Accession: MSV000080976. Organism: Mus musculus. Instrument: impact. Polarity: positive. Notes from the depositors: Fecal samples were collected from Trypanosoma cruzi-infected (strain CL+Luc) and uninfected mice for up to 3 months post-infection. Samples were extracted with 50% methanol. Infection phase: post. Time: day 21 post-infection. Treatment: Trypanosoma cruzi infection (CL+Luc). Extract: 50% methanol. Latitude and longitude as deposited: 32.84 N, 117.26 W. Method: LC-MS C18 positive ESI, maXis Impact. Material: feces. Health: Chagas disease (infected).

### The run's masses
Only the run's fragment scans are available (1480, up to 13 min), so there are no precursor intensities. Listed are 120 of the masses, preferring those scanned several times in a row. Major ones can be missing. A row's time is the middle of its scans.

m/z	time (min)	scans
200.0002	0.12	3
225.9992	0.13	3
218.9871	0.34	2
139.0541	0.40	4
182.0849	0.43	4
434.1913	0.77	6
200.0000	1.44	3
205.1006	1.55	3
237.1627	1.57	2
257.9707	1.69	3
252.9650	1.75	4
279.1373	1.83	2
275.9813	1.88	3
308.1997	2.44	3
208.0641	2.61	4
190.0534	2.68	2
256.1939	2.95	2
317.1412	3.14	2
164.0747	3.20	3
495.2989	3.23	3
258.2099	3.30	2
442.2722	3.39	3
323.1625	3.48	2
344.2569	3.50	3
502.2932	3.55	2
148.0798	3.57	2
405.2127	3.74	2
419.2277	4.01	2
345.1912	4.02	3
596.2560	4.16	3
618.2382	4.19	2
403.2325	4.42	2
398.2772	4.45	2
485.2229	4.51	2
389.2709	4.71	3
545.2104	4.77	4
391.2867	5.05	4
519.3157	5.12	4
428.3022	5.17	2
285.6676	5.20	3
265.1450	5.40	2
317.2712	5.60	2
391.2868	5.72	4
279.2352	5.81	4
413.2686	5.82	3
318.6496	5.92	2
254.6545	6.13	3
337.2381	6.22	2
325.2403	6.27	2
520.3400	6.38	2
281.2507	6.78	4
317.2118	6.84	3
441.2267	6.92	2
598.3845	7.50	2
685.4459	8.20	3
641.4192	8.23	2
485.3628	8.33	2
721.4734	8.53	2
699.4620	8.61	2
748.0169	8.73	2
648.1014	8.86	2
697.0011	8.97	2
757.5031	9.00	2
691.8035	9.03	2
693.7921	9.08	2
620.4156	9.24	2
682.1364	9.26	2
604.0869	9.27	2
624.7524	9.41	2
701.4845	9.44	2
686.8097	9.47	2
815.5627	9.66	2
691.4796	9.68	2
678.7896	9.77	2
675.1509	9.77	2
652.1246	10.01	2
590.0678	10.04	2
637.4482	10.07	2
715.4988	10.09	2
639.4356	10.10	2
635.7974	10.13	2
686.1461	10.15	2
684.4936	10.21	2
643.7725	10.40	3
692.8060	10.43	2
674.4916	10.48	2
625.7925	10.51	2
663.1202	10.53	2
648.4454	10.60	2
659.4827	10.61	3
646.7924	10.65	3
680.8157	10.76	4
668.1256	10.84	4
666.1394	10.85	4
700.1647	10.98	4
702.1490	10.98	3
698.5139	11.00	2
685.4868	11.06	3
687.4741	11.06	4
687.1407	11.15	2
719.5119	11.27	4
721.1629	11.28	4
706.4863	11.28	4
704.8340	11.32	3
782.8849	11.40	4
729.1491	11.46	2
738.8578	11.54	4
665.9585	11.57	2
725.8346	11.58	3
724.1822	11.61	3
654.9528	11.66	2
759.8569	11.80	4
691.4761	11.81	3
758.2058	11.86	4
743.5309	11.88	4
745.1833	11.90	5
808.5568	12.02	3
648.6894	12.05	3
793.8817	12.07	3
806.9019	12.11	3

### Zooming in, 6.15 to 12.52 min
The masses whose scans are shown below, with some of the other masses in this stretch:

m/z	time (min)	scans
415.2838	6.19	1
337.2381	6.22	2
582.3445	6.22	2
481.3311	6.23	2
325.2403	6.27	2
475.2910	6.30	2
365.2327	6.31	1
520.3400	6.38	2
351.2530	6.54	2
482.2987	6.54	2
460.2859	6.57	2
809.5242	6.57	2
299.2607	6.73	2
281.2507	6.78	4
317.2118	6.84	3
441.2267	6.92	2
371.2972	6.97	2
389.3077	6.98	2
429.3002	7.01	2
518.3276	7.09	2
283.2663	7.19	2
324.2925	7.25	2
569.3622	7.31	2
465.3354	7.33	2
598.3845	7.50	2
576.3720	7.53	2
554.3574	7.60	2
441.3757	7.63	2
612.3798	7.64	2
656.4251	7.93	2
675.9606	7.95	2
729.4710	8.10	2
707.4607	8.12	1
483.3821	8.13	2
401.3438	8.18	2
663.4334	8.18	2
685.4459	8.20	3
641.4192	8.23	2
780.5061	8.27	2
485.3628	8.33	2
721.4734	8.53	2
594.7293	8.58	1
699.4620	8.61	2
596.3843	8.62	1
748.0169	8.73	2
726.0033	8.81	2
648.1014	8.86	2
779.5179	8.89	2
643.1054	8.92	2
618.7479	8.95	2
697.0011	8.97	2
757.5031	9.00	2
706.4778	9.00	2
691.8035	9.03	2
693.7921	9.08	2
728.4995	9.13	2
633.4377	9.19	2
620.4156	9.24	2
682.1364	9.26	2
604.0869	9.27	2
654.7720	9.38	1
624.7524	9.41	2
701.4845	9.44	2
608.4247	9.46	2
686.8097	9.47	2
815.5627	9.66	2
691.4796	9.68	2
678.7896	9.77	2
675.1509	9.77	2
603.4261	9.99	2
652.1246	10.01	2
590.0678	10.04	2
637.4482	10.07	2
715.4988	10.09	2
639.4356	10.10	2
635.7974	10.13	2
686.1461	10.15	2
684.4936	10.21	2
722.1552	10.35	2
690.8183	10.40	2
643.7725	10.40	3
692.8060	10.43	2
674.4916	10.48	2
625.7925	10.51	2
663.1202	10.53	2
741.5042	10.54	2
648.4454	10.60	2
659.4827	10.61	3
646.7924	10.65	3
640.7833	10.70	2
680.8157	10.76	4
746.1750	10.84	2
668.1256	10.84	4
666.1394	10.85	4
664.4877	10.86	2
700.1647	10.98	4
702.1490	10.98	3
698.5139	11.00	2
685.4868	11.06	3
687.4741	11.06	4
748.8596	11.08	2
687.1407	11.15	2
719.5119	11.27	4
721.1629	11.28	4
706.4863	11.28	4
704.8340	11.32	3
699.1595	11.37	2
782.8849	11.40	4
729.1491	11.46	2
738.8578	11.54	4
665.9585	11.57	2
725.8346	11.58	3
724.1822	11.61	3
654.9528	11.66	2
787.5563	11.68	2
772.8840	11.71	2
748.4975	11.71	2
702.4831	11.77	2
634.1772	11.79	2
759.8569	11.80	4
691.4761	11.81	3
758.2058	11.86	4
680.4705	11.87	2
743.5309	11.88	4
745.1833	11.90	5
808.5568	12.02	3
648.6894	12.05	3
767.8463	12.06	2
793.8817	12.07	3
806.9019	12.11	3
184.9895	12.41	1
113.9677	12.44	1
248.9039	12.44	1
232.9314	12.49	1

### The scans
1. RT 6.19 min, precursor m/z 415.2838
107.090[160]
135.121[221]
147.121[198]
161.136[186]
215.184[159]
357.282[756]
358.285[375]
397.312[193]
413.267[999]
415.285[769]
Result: Ion formula C24H40NaO4+; adduct and structure open. A better scan would help confirm this.

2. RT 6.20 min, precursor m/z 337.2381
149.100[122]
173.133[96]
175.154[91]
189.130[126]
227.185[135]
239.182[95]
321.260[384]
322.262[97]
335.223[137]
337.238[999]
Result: Tentative composition C20H33O4+. A better scan would help confirm this.

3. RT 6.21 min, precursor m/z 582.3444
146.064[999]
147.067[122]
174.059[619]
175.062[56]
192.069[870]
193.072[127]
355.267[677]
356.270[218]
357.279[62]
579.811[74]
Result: Tentative composition C34H48NO7+. A better scan would help confirm this. Some main peaks are unassigned, so the spectrum may be mixed.

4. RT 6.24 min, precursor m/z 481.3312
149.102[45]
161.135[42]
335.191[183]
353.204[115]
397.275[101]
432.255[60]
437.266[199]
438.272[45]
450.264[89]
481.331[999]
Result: No confident match or formula.

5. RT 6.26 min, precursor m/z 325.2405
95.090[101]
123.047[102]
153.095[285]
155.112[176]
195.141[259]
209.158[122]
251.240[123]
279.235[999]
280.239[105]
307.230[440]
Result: Mass differences fit H2O to 307.230, CH2O2 to 279.235, C2H2O3 to 251.240.

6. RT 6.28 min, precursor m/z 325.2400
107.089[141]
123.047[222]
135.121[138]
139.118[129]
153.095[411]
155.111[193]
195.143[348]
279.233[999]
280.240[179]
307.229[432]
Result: Tentative composition C19H33O4+. Some main peaks are unassigned, so the spectrum may be mixed.

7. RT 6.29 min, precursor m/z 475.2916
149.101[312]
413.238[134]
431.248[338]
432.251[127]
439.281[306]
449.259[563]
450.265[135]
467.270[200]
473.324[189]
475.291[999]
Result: Not annotated.

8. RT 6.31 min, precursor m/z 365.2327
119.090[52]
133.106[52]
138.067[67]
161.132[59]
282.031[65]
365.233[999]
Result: Tentative composition C19H34NaO5+. Another ion of the same compound would help confirm this.

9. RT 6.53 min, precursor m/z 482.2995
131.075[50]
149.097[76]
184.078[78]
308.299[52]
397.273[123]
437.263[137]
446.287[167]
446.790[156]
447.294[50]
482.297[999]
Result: No annotation.

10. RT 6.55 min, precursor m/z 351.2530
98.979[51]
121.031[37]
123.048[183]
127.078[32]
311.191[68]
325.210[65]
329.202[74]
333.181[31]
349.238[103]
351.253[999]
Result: Ion formula C19H36NaO4+; adduct and structure open. Another ion of the same compound would help confirm this.

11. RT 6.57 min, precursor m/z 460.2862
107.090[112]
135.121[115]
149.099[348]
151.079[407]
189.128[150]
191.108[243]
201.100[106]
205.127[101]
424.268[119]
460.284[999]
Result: Not annotated.

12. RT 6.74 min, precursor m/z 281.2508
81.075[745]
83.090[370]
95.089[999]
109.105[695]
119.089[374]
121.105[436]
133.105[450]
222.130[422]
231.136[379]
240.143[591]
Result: Tentative composition C18H33O2+. A better scan would help confirm this. Some main peaks are unassigned, so the spectrum may be mixed.

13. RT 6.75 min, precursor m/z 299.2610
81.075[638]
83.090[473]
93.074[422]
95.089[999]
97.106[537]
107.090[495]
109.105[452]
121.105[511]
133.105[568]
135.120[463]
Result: Ion formula C18H35O3+; adduct and structure open. A better scan would help confirm this. Some main peaks are unassigned, so the spectrum may be mixed.

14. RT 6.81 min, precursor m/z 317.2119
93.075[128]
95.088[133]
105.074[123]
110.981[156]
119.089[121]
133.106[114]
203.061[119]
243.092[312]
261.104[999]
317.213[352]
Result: Ion formula C20H29O3+; adduct and structure open. A better scan would help confirm this. Some main peaks are unassigned, so the spectrum may be mixed.

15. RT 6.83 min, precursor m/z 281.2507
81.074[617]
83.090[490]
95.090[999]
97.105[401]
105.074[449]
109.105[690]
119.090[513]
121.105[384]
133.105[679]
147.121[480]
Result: Ion formula C18H33O2+; adduct and structure open. Some main peaks are unassigned, so the spectrum may be mixed.

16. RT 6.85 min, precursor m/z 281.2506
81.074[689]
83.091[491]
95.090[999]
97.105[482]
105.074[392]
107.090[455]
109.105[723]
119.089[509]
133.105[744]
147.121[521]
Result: Ion formula C18H33O2+; adduct and structure open. Some main peaks are unassigned, so the spectrum may be mixed.

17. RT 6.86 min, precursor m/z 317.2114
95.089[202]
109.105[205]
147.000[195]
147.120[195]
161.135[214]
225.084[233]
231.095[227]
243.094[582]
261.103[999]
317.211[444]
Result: Tentative composition C20H29O3+. A better scan would help confirm this. Some main peaks are unassigned, so the spectrum may be mixed.

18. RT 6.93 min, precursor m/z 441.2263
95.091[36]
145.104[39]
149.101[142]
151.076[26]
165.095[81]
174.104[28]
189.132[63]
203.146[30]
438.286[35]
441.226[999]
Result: Tentative composition C22H37N2O3S2+.
Fragment ions: 441.226 = C22H37N2O3S2+ (precursor) | 189.132 = C10H21OS+ | 165.095 = C7H17O2S+ | 151.076 = C9H11O2+ | 149.101 = C7H17OS+

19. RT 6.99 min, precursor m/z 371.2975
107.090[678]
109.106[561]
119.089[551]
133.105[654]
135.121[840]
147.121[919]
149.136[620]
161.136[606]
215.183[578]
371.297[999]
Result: Tentative composition C25H39O2+. A better scan would help confirm this. Some main peaks are unassigned, so the spectrum may be mixed.

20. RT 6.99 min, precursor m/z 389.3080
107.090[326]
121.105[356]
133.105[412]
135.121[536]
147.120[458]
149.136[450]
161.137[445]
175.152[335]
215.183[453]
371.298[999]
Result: Ion formula C25H41O3+; adduct and structure open. A better scan would help confirm this. Some main peaks are unassigned, so the spectrum may be mixed.

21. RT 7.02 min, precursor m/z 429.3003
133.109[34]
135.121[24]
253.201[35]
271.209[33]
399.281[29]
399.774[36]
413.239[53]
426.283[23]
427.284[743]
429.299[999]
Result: Tentative composition C25H42NaO4+. A better scan would help confirm this.

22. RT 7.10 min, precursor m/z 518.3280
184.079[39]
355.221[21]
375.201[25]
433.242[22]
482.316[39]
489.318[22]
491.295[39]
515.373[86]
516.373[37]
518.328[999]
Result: Tentative composition C26H49NO7P+. A better scan would help confirm this.

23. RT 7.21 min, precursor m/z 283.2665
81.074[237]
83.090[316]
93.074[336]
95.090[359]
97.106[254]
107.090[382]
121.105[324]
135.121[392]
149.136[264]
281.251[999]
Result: Tentative composition C18H35O2+. Some main peaks are unassigned, so the spectrum may be mixed.

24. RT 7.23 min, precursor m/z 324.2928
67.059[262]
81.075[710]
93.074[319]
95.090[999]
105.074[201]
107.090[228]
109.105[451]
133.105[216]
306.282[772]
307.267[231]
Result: Tentative composition C20H38NO2+. A better scan would help confirm this. Some main peaks are unassigned, so the spectrum may be mixed.

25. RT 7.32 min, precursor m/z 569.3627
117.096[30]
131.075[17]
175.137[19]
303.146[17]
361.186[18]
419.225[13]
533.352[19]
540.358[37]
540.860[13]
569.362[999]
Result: Unknown.

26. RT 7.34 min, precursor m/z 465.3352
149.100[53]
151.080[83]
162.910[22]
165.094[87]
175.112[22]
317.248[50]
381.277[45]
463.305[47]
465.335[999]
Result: Tentative composition C29H46NaO3+. Another ion of the same compound would help confirm this.

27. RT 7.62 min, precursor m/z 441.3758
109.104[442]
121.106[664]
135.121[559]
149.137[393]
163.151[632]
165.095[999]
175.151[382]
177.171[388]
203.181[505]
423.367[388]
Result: Ion formula C30H49O2+; adduct and structure open. A better scan would help confirm this. Some main peaks are unassigned, so the spectrum may be mixed.

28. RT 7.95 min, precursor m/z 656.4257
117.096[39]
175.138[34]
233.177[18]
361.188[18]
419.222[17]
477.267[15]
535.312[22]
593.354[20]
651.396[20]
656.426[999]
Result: No confident match or formula.

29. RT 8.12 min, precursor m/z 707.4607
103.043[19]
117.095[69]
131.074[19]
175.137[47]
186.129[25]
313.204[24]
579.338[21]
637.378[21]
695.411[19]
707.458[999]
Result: Tentative composition C34H68NaO13+. A better scan would help confirm this.

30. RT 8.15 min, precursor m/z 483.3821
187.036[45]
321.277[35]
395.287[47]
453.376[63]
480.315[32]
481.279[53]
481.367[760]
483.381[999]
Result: Tentative composition C30H52NaO3+. A better scan would help confirm this.

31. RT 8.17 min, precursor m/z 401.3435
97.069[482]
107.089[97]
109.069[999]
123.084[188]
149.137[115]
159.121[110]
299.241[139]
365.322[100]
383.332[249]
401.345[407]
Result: Ion C27H45O2+, likely [M+H]+ of C27H44O2; structure open. Some main peaks are unassigned, so the spectrum may be mixed.

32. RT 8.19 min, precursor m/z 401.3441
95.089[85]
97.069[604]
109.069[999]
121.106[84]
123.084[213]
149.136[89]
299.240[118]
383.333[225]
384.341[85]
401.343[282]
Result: Ion C27H45O2+, likely [M+H]+ of C27H44O2; structure open. Some main peaks are unassigned, so the spectrum may be mixed.

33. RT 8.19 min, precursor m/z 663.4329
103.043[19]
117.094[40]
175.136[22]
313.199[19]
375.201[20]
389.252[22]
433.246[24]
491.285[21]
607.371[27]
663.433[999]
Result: Mass differences fit C4H8 to 607.371.

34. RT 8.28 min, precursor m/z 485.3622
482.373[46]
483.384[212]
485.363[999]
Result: Ion formula C29H50NaO4+; adduct and structure open. Another ion of the same compound would help confirm this.

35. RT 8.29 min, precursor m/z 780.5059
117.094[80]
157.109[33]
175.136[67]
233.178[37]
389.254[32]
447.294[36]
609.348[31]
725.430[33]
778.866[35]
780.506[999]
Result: Not annotated.

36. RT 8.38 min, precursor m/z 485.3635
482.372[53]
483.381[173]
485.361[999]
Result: Ion formula C29H50NaO4+; adduct and structure open. Another ion of the same compound would help confirm this.

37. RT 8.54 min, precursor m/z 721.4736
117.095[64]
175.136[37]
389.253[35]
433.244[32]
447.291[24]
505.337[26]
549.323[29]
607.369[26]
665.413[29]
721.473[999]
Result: Mass differences fit C4H8 to 665.413.

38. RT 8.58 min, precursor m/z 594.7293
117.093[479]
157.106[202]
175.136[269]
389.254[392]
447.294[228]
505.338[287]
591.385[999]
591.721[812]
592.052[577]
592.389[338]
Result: Unknown.

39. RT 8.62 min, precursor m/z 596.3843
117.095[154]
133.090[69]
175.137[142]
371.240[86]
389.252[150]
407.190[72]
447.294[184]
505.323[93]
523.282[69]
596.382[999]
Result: Mass differences fit C3H9NO2 to 505.323.

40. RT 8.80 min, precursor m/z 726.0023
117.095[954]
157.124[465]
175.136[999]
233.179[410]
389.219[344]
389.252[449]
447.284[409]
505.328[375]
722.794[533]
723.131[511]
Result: Unknown.

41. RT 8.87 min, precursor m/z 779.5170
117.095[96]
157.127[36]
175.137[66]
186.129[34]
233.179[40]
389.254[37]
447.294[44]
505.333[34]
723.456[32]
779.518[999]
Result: Mass differences fit C4H8 to 723.456.

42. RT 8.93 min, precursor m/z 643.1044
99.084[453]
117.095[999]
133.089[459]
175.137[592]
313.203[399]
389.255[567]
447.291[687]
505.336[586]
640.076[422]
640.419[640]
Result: Unknown.

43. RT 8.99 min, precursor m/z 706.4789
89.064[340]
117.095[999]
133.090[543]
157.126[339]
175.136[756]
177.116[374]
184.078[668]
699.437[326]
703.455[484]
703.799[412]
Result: Tentative composition C36H68NO12+. The call may need more than this one scan.

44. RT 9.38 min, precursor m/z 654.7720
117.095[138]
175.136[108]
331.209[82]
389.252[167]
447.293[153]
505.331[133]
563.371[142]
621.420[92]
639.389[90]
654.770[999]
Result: Unknown.

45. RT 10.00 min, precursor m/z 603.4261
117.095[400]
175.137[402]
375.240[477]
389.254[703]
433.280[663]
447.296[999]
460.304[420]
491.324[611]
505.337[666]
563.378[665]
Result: Formula candidates: C31H59N2O9+ 0.12.

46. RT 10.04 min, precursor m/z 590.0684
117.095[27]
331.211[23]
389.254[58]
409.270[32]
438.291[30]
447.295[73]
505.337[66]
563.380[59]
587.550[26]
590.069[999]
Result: Reads as inorganic or metal-containing ion. A better scan would help confirm this.

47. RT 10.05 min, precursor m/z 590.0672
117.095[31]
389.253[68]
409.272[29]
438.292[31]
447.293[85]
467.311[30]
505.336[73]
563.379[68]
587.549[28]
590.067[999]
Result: Reads as inorganic or metal-containing ion. A better scan would help confirm this.

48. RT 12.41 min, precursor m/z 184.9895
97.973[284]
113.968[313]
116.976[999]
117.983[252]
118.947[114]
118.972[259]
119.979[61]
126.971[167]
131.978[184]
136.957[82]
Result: Reads as inorganic or metal-containing ion.

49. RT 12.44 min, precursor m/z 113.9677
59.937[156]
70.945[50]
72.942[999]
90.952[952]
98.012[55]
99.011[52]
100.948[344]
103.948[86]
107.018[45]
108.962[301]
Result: Reads as inorganic or metal-containing ion.

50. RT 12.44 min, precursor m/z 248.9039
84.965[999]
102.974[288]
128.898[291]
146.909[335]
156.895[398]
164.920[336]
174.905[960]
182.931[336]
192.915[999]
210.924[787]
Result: Reads as inorganic or metal-containing ion.

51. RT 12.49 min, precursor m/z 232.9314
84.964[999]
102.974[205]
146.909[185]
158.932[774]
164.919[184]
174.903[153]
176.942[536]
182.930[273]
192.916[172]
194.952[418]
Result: Reads as inorganic or metal-containing ion.

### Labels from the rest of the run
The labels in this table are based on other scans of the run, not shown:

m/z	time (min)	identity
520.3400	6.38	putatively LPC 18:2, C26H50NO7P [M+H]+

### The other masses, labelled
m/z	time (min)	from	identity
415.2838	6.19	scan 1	probably C24H40NaO4+
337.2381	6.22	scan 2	tentatively C20H33O4+
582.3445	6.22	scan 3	tentatively C34H48NO7+ (the spectrum may be mixed)
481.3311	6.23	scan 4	unlabelled
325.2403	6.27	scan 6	tentatively C19H33O4+ (the spectrum may be mixed)
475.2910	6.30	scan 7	unlabelled
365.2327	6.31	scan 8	tentatively C19H34NaO5+
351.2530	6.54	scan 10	probably C19H36NaO4+
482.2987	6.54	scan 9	unlabelled
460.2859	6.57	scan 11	unlabelled
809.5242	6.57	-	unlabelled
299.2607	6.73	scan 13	probably C18H35O3+ (the spectrum may be mixed)
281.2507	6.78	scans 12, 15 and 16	tentatively C18H33O2+ (the spectrum may be mixed)
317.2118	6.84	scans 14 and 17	probably C20H29O3+ (the spectrum may be mixed)
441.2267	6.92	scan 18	tentatively C22H37N2O3S2+
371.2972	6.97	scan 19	tentatively C25H39O2+ (the spectrum may be mixed)
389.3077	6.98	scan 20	probably C25H41O3+ (the spectrum may be mixed)
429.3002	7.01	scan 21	tentatively C25H42NaO4+
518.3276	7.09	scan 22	tentatively C26H49NO7P+, in a PEG-type series, so probably a contaminant
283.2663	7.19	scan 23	tentatively C18H35O2+ (the spectrum may be mixed)
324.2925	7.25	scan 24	tentatively C20H38NO2+ (the spectrum may be mixed)
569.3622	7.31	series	probably an ethoxylated polymer, in a series 44.026 Da apart in neutral mass
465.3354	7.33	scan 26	tentatively C29H46NaO3+
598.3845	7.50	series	probably an ethoxylated polymer, in a series 44.026 Da apart in neutral mass
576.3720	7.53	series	probably an ethoxylated polymer, in a series 44.026 Da apart in neutral mass
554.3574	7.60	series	probably an ethoxylated polymer, in a series 44.026 Da apart in neutral mass
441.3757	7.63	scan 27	probably C30H49O2+ (the spectrum may be mixed)
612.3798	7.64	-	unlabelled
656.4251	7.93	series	probably an ethoxylated polymer, in a series 44.026 Da apart in neutral mass
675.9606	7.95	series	probably an ethoxylated polymer, in a series 44.026 Da apart in neutral mass
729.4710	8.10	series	probably an ethoxylated polymer, in a series 44.026 Da apart in neutral mass
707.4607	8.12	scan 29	tentatively C34H68NaO13+, in a PEG-type series, so probably a contaminant
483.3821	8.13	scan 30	tentatively C30H52NaO3+
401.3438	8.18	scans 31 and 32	probably C27H44O2 [M+H]+ (the spectrum may be mixed)
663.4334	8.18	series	probably an ethoxylated polymer, in a series 44.026 Da apart in neutral mass
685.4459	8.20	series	probably an ethoxylated polymer, in a series 44.026 Da apart in neutral mass
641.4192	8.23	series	probably an ethoxylated polymer, in a series 44.026 Da apart in neutral mass
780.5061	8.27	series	probably an ethoxylated polymer, in a series 44.026 Da apart in neutral mass
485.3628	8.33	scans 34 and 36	probably C29H50NaO4+
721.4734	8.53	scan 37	unlabelled
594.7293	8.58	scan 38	unlabelled
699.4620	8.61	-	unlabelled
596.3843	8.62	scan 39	unlabelled
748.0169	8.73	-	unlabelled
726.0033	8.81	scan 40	unlabelled
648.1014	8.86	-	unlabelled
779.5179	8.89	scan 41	unlabelled
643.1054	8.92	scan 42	unlabelled
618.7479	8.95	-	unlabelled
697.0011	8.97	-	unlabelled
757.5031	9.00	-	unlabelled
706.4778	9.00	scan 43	tentatively C36H68NO12+
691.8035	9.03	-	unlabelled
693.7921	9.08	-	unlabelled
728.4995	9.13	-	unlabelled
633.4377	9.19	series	probably an ethoxylated polymer, in a series 44.026 Da apart in neutral mass
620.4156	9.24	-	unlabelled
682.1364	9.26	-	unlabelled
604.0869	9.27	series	probably an ethoxylated polymer, in a series 44.026 Da apart in neutral mass
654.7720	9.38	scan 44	unlabelled
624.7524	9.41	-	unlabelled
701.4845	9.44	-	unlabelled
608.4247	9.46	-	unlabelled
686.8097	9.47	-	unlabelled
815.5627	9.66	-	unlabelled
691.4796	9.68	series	probably an ethoxylated polymer, in a series 44.026 Da apart in neutral mass
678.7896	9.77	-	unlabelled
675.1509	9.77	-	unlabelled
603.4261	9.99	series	probably an ethoxylated polymer, in a series 44.026 Da apart in neutral mass
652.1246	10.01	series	probably an ethoxylated polymer, in a series 44.026 Da apart in neutral mass
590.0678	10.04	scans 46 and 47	probably an inorganic or metal-containing ion
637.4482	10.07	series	probably an ethoxylated polymer, in a series 44.026 Da apart in neutral mass
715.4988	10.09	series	probably an ethoxylated polymer, in a series 44.026 Da apart in neutral mass
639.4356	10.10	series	probably an ethoxylated polymer, in a series 44.026 Da apart in neutral mass
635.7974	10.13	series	probably an ethoxylated polymer, in a series 44.026 Da apart in neutral mass
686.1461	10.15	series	probably an ethoxylated polymer, in a series 44.026 Da apart in neutral mass
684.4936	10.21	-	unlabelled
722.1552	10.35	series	probably an ethoxylated polymer, in a series 44.026 Da apart in neutral mass
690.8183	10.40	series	probably an ethoxylated polymer, in a series 44.026 Da apart in neutral mass
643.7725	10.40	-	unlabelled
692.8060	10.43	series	probably an ethoxylated polymer, in a series 44.026 Da apart in neutral mass
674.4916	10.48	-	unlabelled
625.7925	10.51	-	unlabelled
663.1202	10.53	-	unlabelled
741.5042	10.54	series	probably an ethoxylated polymer, in a series 44.026 Da apart in neutral mass
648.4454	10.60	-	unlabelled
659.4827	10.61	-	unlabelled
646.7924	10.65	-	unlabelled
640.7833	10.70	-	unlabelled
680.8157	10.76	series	probably an ethoxylated polymer, in a series 44.026 Da apart in neutral mass
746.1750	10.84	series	probably an ethoxylated polymer, in a series 44.026 Da apart in neutral mass
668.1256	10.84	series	probably an ethoxylated polymer, in a series 44.026 Da apart in neutral mass
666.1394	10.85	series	probably an ethoxylated polymer, in a series 44.026 Da apart in neutral mass
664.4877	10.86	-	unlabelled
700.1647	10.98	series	probably an ethoxylated polymer, in a series 44.026 Da apart in neutral mass
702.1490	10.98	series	probably an ethoxylated polymer, in a series 44.026 Da apart in neutral mass
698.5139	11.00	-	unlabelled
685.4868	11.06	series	probably an ethoxylated polymer, in a series 44.026 Da apart in neutral mass
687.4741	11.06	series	probably an ethoxylated polymer, in a series 44.026 Da apart in neutral mass
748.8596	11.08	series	probably an ethoxylated polymer, in a series 44.026 Da apart in neutral mass
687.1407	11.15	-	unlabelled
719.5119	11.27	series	probably an ethoxylated polymer, in a series 44.026 Da apart in neutral mass
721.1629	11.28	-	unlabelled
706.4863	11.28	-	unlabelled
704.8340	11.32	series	probably an ethoxylated polymer, in a series 44.026 Da apart in neutral mass
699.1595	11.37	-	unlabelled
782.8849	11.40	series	probably an ethoxylated polymer, in a series 44.026 Da apart in neutral mass
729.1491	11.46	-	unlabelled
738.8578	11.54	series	probably an ethoxylated polymer, in a series 44.026 Da apart in neutral mass
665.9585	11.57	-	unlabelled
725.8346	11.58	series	probably an ethoxylated polymer, in a series 44.026 Da apart in neutral mass
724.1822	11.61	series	probably an ethoxylated polymer, in a series 44.026 Da apart in neutral mass
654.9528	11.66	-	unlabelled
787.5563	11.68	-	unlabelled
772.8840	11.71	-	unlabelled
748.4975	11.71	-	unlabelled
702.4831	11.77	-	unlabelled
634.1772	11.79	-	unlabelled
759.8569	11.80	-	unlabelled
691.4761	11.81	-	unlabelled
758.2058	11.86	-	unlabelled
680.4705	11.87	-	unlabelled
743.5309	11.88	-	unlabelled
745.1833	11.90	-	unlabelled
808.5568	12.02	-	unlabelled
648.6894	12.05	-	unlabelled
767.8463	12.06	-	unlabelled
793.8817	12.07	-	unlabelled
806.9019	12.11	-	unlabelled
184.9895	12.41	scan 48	probably an inorganic or metal-containing ion
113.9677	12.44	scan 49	probably an inorganic or metal-containing ion
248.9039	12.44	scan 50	probably an inorganic or metal-containing ion
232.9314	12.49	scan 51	probably an inorganic or metal-containing ion